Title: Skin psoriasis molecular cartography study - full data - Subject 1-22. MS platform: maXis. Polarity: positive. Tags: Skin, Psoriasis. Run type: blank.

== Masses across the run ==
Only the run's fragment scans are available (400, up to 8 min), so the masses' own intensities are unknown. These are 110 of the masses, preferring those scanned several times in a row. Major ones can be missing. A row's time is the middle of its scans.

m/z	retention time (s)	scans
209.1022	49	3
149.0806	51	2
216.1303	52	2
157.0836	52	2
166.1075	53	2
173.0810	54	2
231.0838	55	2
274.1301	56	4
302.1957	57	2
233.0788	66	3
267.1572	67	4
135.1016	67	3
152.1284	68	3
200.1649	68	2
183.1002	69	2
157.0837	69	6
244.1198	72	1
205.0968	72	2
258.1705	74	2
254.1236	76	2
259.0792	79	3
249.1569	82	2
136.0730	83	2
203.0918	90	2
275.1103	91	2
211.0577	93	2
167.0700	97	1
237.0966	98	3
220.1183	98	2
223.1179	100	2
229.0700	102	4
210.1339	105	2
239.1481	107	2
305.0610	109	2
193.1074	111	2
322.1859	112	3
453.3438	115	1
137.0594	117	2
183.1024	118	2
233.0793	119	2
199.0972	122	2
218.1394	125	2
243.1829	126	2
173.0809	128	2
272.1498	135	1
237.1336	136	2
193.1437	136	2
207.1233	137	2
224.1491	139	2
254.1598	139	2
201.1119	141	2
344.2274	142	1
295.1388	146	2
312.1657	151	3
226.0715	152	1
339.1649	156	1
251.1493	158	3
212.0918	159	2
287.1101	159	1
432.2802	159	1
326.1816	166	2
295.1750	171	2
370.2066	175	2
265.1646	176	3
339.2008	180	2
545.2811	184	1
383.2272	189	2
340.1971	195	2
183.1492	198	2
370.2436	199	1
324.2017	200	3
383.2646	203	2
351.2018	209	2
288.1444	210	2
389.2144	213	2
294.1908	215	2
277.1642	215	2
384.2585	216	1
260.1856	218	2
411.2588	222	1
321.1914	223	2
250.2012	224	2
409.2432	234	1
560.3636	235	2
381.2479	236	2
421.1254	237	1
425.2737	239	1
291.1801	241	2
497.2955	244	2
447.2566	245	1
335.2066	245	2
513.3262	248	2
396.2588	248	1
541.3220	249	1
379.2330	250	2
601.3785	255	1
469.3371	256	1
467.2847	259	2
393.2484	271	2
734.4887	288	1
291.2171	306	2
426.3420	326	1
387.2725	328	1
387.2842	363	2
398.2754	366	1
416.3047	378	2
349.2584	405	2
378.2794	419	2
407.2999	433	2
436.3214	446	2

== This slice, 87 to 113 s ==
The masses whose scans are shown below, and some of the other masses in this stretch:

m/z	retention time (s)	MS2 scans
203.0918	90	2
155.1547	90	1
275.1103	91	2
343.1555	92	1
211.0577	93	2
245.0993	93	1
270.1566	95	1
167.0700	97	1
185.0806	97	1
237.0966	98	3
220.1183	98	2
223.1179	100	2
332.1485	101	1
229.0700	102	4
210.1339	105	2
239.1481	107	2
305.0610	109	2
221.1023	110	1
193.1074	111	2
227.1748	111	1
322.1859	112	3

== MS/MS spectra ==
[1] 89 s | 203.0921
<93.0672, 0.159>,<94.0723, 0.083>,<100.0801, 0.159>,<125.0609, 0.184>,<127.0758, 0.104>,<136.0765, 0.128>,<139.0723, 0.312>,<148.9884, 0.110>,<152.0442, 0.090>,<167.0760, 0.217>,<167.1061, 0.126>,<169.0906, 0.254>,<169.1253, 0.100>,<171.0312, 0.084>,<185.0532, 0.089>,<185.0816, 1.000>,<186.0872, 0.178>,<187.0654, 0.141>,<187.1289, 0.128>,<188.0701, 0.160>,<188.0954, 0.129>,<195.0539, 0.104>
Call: Best ion formula, uncertain: C9H15O5+. A better scan would help confirm this. Some main peaks are unassigned, so the spectrum may be mixed.

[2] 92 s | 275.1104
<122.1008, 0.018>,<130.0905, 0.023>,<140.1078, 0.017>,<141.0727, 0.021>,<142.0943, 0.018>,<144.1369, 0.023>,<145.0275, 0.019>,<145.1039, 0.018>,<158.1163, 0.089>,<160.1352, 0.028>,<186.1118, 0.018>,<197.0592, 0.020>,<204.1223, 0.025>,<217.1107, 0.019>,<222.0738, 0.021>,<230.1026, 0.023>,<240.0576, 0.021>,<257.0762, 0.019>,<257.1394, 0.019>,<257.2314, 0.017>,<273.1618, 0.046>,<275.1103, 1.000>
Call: Small ions: 140.1078 C8H14NO+.

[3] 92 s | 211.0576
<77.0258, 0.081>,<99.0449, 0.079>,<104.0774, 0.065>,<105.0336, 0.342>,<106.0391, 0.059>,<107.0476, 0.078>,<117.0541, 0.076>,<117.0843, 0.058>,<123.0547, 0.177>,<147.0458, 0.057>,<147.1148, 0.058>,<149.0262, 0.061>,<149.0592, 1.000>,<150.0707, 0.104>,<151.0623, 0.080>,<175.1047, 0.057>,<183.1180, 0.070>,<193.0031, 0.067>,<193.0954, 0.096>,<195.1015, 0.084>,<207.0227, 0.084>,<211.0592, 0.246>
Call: Small ions: 117.0541 C5H9O3+, 99.0449 C5H7O2+.

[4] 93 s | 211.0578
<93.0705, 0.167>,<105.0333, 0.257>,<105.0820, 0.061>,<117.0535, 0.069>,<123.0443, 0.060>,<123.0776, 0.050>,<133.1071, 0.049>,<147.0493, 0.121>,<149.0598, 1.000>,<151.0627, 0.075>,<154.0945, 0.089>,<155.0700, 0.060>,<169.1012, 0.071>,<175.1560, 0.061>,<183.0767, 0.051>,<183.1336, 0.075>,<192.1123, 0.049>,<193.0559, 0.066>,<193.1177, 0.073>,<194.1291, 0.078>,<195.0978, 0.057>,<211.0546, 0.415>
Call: Small ions: 117.0535 C5H9O3+.

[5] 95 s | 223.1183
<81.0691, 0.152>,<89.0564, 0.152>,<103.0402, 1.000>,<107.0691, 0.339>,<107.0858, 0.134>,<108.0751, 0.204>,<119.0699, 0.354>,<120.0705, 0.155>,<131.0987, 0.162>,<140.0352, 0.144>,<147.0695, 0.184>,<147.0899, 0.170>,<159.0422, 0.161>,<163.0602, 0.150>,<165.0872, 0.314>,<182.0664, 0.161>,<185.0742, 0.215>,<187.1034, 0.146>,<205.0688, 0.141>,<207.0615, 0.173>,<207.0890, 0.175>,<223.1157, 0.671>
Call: Best ion formula, uncertain: C9H19O6+. A better scan would help confirm this.

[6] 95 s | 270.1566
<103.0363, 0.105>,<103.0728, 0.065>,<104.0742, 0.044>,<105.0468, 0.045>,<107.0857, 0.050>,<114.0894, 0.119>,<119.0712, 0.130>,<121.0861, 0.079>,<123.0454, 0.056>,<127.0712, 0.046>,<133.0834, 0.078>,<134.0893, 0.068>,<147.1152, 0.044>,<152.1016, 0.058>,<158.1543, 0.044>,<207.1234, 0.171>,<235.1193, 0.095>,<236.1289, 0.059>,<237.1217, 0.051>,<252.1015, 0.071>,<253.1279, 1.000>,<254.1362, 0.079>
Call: Ranked ion formulas (unconfirmed): C10H24NO7+ 0.09. Small ions: 121.0861 C5H13O3+.

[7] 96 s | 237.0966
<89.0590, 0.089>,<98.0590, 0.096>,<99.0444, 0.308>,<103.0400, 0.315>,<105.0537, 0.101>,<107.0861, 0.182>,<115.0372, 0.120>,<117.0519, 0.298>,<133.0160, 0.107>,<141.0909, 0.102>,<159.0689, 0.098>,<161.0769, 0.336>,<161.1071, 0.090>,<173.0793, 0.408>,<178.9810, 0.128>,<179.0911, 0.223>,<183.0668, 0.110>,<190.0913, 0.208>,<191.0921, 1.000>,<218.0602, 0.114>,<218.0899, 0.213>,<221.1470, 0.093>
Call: Precursor loses CH2O2 to 191.0921, C5H8O4 to 105.0537. Small ions: 107.0861 C8H11+, 105.0537 C4H9O3+, 89.0590 C4H9O2+.

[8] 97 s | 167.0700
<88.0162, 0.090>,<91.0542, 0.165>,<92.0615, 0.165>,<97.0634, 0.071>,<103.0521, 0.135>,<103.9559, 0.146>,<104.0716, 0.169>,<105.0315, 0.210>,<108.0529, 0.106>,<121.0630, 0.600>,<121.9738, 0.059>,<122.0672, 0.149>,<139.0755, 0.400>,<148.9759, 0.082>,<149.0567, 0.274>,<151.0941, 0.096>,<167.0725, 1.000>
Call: Precursor loses CO to 139.0755. Small ions: 104.0716 C4H10NO2+, 91.0542 C7H7+.

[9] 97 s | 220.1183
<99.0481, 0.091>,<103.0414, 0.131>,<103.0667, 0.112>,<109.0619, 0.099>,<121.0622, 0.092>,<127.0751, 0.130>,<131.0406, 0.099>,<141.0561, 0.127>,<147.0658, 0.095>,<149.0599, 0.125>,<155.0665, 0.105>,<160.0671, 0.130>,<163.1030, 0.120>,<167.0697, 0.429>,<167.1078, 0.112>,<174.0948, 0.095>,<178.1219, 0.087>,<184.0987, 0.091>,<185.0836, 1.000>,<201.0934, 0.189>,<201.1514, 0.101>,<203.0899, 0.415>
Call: Best ion formula, uncertain: C9H18NO5+.

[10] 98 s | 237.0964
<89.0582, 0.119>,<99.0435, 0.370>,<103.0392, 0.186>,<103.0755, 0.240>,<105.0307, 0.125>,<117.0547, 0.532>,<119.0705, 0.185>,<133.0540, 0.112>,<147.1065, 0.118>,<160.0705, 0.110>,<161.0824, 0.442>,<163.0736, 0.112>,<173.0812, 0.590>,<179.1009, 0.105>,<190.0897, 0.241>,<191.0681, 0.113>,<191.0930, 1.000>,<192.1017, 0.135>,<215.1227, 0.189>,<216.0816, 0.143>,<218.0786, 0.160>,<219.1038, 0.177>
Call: Ranked ion formulas (unconfirmed): C10H13N4O3+ 0.41. Precursor loses CH2O2 + H2O to 173.0812. Small ions: 119.0705 C5H11O3+, 117.0547 C5H9O3+, 103.0392 C4H7O3+.

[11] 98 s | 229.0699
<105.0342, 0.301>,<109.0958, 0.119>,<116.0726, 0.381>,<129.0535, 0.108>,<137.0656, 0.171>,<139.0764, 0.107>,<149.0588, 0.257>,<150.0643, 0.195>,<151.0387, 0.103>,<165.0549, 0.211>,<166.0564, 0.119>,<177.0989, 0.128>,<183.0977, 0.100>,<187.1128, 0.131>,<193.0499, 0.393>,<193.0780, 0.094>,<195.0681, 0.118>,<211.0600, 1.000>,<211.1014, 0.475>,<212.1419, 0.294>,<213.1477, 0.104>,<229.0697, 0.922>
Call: Ion formula C10H13O6+; adduct and structure open.
Annotated peaks:
- 229.0697 C10H13O6+ (precursor)
- 211.0600 C10H11O5+ (loss of H2O)
- 193.0499 C10H9O4+ (loss of 2 H2O)
- 165.0549 C9H9O3+ (loss of CH2O2 + H2O)
- 151.0387 C8H7O3+ (loss of C2H6O3)
- 149.0588 C9H9O2+ (loss of CH4O4)
- 139.0764 C8H11O2+ (loss of C2H2O4)
- 129.0535 C6H9O3+
- 105.0342 C7H5O+

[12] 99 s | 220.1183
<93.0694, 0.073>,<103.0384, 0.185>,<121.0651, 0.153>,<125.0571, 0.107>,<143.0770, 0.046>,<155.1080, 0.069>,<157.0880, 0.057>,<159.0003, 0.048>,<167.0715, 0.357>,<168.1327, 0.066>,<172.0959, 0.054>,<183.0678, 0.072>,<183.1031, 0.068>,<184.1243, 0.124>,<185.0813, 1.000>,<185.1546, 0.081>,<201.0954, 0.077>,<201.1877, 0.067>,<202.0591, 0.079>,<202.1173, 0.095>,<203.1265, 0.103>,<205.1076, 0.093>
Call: Ion formula C9H18NO5+; adduct and structure open.
Annotated peaks:
- 185.0813 C9H13O4+ (loss of H2O + NH3)
- 172.0959 C8H14NO3+ (loss of CH4O2)
- 121.0651 C8H9O+
- 103.0384 C4H7O3+
- 93.0694 C7H9+

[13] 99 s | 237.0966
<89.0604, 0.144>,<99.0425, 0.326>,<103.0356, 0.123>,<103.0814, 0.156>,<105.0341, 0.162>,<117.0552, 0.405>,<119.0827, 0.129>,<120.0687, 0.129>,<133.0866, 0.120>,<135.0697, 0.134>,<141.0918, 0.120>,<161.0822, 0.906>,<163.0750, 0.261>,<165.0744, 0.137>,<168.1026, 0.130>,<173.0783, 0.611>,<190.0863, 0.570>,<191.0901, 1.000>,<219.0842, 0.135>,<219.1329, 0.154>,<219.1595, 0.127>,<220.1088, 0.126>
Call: Best ion formula, uncertain: C9H17O7+.

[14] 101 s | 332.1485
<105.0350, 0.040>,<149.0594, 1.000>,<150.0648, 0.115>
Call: Tentatively Diethylene glycol dibenzoate, O=C(OCCOCCOC(=O)c1ccccc1)c1ccccc1 or a related isomer (C18H18O5, [M+NH4]+).
Ranked candidates for C18H18O5 [M+NH4]+:
- Diethylene glycol dibenzoate, O=C(OCCOCCOC(=O)c1ccccc1)c1ccccc1 (38%)
- none of these (62%)
Annotated peaks:
- 149.0594 C9H9O2+

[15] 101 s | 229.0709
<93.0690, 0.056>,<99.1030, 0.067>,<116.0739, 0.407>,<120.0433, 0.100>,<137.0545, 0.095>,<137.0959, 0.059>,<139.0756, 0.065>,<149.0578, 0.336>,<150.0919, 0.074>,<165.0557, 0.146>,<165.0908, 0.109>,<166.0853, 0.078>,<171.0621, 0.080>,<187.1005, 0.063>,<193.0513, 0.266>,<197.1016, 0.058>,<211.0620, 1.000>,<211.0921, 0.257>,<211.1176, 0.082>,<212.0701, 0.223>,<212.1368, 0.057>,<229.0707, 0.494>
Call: Best ion formula, uncertain: C10H13O6+. A better scan would help confirm this.

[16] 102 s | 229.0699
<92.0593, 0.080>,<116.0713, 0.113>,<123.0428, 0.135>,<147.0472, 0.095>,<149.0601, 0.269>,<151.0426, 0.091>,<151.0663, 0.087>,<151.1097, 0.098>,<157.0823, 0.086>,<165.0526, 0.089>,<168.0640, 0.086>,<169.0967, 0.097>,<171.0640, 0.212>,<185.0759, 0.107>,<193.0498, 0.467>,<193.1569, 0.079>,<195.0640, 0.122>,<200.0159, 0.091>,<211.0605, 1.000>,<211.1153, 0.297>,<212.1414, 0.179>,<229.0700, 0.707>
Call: Ion formula C10H13O6+; adduct and structure open.
Annotated peaks:
- 229.0700 C10H13O6+ (precursor)
- 211.0605 C10H11O5+ (loss of H2O)
- 193.0498 C10H9O4+ (loss of 2 H2O)
- 171.0640 C8H11O4+ (loss of C2H2O2)
- 149.0601 C9H9O2+ (loss of CH4O4)
- 123.0428 C7H7O2+

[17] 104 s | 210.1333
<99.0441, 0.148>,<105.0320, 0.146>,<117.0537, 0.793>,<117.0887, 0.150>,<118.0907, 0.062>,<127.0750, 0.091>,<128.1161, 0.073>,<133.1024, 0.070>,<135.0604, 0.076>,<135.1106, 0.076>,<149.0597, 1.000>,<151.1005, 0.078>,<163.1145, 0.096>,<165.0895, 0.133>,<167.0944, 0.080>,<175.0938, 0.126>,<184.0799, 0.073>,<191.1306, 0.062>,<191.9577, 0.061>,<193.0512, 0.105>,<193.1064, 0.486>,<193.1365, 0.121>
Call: Precursor loses NH3 to 193.1064.

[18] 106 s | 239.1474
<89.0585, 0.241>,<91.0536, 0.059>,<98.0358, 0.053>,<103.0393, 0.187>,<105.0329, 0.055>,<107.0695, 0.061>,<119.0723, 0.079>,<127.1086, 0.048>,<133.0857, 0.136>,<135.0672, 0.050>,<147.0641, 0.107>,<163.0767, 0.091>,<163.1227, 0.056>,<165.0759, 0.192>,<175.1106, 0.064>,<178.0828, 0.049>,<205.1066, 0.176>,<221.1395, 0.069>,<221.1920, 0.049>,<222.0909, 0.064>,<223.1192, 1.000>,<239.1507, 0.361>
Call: Small ions: 107.0695 C4H11O3+, 89.0585 C4H9O2+.

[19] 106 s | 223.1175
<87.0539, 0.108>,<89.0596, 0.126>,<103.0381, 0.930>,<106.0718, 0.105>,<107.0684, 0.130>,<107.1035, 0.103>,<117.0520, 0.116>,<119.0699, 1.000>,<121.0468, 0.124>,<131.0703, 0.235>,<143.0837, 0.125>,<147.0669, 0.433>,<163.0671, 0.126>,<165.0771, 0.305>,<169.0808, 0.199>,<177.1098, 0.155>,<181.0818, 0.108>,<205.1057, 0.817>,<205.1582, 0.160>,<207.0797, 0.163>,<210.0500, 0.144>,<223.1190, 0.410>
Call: Likely formula C9H18O6 ([M+H]+, ion C9H19O6+).
Annotated peaks:
- 223.1190 C9H19O6+ (precursor)
- 205.1057 C9H17O5+ (loss of H2O)
- 131.0703 C6H11O3+ (loss of C3H8O3)
- 119.0699 C5H11O3+
- 103.0381 C4H7O3+
- 89.0596 C4H9O2+

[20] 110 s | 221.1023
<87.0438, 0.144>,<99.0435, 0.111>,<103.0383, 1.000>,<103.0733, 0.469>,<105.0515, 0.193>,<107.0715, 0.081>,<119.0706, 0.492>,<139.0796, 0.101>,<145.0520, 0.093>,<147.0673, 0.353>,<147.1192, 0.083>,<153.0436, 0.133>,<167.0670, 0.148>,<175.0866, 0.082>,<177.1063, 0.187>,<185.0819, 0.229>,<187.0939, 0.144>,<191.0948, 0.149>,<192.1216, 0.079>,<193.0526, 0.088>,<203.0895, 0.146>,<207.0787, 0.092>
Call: Likely formula C9H16O6 ([M+H]+, ion C9H17O6+).

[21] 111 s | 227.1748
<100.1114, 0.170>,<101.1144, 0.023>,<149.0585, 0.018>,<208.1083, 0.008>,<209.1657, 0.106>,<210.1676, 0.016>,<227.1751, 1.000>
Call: Tentatively 1,8-diazacyclotetradecane-2,7-dione, O=C1CCCCC(=O)NCCCCCCN1 (C12H22N2O2, [M+H]+).
Ranked candidates for C12H22N2O2 [M+H]+:
- 1,8-diazacyclotetradecane-2,7-dione, O=C1CCCCC(=O)NCCCCCCN1 (62%)
- none of these (38%)
Annotated peaks:
- 227.1751 C12H23N2O2+ (precursor)
- 209.1657 C12H21N2O+ (loss of H2O)
- 100.1114 C6H14N+

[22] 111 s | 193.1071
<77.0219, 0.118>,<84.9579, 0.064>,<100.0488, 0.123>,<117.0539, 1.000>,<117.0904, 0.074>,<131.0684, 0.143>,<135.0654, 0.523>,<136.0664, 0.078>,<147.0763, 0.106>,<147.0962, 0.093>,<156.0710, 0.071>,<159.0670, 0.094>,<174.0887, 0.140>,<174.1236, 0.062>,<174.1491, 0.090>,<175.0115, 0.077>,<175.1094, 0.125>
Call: Best ion formula, uncertain: C8H17O5+.
Ranked candidates for C8H16O5 [M+H]+:
- 2-[2-(2-Methoxyethoxy)ethoxy]-1,3-dioxolane, COCCOCCOC1OCCO1 (10%)
- 2-[1-(1-hydroxypropan-2-yloxy)propan-2-yloxy]acetic acid, CC(CO)OCC(C)OCC(=O)O (7%)
- none of these (83%)
Annotated peaks:
- 135.0654 C5H11O4+ (loss of C3H6O)
- 117.0904 C6H13O2+ (loss of C2H4O3)
- 117.0539 C5H9O3+ (loss of C3H8O2)

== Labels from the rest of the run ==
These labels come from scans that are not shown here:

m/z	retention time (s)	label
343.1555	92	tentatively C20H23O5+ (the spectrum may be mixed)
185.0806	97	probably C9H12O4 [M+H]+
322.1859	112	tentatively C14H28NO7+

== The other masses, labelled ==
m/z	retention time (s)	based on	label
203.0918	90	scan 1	tentatively C9H15O5+ (the spectrum may be mixed)
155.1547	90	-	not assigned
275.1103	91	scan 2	not assigned
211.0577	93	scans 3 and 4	not assigned
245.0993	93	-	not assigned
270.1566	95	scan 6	not assigned
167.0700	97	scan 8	not assigned
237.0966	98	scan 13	tentatively C9H17O7+
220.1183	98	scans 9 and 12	tentatively C9H18NO5+
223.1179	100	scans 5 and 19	probably C9H18O6 [M+H]+
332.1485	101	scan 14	tentatively Diethylene glycol dibenzoate or an isomer, C18H18O5 [M+NH4]+, usually a lab contaminant
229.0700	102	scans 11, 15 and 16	C10H13O6+
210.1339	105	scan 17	not assigned
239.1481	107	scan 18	not assigned
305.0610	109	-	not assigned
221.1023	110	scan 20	probably C9H16O6 [M+H]+
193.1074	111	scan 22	tentatively C8H17O5+
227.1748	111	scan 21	tentatively 1,8-diazacyclotetradecane-2,7-dione, C12H22N2O2 [M+H]+, usually a lab contaminant